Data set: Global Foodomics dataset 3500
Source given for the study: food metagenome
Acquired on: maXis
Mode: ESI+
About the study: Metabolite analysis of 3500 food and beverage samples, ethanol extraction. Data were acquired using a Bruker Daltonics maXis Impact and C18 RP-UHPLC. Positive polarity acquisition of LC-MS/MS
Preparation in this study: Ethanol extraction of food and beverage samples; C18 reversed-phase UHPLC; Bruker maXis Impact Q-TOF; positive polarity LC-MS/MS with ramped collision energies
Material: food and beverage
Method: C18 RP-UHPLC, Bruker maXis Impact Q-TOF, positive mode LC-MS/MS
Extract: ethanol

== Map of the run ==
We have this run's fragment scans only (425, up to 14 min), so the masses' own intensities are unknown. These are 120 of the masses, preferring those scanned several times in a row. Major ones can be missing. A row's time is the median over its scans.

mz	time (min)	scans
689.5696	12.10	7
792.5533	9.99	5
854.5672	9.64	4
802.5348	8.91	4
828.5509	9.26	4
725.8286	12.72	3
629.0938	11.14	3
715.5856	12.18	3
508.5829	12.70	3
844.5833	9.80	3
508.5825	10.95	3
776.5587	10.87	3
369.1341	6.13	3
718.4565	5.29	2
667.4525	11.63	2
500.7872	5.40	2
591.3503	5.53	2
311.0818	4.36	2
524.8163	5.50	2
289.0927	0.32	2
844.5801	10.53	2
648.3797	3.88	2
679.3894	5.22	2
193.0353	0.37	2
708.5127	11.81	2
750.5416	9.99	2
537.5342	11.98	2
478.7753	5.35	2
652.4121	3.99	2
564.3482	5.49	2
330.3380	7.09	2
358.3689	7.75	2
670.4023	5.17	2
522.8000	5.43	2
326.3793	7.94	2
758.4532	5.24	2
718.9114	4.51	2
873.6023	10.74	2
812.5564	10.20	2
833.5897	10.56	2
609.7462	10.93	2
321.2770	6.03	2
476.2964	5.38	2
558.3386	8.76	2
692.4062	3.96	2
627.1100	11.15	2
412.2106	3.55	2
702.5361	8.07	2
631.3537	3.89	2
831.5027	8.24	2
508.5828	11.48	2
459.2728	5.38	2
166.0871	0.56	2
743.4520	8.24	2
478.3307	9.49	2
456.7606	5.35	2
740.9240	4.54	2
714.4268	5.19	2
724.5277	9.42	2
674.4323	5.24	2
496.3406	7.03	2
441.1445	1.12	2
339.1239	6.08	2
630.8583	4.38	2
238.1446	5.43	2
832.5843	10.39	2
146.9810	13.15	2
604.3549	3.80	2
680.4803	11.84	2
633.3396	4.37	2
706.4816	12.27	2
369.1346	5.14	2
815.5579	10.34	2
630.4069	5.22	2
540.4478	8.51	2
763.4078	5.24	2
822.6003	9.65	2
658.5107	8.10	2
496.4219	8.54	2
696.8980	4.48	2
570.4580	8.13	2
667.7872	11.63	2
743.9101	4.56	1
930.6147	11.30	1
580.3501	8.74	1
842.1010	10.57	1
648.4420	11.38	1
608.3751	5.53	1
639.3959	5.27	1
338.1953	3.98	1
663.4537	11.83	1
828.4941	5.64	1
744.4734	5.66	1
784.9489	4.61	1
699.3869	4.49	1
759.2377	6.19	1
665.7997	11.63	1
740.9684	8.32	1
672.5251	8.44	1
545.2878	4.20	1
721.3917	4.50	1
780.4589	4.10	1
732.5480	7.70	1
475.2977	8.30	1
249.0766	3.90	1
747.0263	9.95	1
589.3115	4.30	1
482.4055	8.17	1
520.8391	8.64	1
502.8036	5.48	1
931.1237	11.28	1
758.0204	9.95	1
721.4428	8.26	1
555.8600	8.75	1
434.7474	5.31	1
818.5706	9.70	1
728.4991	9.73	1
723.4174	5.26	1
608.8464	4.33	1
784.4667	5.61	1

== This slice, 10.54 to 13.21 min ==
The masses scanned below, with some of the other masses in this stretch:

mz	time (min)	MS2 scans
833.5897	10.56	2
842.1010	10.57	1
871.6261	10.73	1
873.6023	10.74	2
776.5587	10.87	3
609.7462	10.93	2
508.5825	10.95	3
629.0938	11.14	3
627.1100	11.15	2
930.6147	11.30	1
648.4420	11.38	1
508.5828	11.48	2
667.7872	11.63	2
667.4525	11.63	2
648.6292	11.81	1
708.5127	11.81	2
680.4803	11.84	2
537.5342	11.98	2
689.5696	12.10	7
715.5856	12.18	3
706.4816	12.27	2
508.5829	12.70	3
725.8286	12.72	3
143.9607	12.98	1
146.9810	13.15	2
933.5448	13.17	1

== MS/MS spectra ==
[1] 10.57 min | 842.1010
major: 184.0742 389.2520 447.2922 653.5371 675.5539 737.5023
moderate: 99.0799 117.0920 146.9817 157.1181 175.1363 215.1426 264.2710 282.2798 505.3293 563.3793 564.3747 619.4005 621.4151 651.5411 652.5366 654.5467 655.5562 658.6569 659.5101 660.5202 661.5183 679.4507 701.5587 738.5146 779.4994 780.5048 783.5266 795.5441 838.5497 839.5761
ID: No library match. Formula: undetermined. Fragments with one fitting formula: 117.0920 C6H13O2+.

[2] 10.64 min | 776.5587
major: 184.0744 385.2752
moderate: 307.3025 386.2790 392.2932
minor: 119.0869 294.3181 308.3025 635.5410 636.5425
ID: Ion formula C45H79NO7P+; adduct and structure open. Confidence 1.00. Likely class: Glycerophospholipids.
Annotated peaks:
  392.2932 = C20H43NO4P+
  307.3025 = C21H39O+
  294.3181 = C20H40N+
  184.0744 = C5H15NO4P+
  119.0869 = C9H11+

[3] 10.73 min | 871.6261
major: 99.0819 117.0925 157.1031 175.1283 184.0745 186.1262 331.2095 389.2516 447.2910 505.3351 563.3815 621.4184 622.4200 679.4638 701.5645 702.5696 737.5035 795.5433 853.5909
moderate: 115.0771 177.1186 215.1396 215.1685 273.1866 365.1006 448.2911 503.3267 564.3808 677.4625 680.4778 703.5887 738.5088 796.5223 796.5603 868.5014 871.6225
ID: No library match. Formula: undetermined. Fragments with one fitting formula: 157.1031 C12H13+, 117.0925 C6H13O2+, 99.0819 C6H11O+.

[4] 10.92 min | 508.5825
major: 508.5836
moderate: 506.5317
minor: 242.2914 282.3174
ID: Ion formula probably C35H74N+.

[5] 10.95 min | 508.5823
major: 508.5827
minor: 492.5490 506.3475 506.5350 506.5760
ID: Ion formula C35H74N+; adduct and structure open. A better scan would help confirm this.

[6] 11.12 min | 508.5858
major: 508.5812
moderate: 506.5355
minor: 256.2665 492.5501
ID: Likely inorganic or metal-containing ion. Confidence 0.80.

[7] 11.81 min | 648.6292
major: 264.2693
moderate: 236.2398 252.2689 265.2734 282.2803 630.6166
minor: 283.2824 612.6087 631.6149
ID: Level 3: Cer 18:1;O2/24:1 | C42H81NO3 | [M+H]+. Double-bond positions are not determined.
Annotated peaks:
  612.6087 = C42H78NO+ loss of 2 H2O
  282.2803 = C18H36NO+
  264.2693 = C18H34N+
  252.2689 = C17H34N+
  236.2398 = C16H30N+

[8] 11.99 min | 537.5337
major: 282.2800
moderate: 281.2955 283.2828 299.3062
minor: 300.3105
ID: [M+H]+ of C34H68N2O2; a weak lead is N-[2-(hexadecanoylamino)ethyl]hexadecanamide, CCCCCCCCCCCCCCCC(=O)NCCNC(=O)CCCCCCCCCCCCCCC or something close to it. Confidence 0.68. Likely class: Fatty Acyls.
Annotated peaks:
  299.3062 = C18H39N2O+
  282.2800 = C18H36NO+
  281.2955 = C18H37N2+

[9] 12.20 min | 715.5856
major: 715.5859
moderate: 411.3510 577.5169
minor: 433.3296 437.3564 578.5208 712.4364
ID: Ion C43H80NaO6+, likely [M+Na]+ of C43H80O6; structure open. Confidence 0.86. Likely class: Glycerolipids. A better scan would help confirm this.
Annotated peaks:
  715.5859 = C43H80NaO6+ precursor
  577.5169 = C35H70NaO4+
  433.3296 = C25H46NaO4+
  411.3510 = C25H47O4+

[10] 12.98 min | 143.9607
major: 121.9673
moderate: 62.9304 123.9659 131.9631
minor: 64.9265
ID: Likely inorganic or metal-containing ion. Confidence 0.80.

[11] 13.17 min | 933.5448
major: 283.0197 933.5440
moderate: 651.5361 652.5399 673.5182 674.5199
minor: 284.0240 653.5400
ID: [M+Na]+ of PI 40:6, C49H83O13P. Confidence 0.95.
Annotated peaks:
  933.5440 = C49H83NaO13P+ precursor
  283.0197 = C6H13NaO9P+

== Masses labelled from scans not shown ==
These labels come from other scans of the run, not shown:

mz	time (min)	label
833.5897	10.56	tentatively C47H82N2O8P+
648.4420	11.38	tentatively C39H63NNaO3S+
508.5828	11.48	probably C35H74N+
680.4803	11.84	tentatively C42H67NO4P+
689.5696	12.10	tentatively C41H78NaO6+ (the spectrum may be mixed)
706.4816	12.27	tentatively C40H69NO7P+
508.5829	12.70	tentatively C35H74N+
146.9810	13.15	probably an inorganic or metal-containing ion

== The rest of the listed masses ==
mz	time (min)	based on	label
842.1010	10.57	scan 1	unassigned
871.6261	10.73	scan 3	unassigned
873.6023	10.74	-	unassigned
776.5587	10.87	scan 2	C45H79NO7P+
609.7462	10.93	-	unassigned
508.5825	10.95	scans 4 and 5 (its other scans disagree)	tentatively C35H74N+
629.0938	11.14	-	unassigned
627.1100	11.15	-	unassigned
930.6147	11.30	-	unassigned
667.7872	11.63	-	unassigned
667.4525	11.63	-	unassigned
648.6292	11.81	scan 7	Cer 18:1;O2/24:1, C42H81NO3 [M+H]+
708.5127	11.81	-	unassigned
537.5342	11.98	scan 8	tentatively N-[2-(hexadecanoylamino)ethyl]hexadecanamide or an isomer, C34H68N2O2 [M+H]+, usually a lab contaminant
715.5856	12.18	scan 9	probably C43H80O6 [M+Na]+
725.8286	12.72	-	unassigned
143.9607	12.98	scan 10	probably an inorganic or metal-containing ion
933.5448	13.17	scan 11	PI 40:6, C49H83O13P [M+Na]+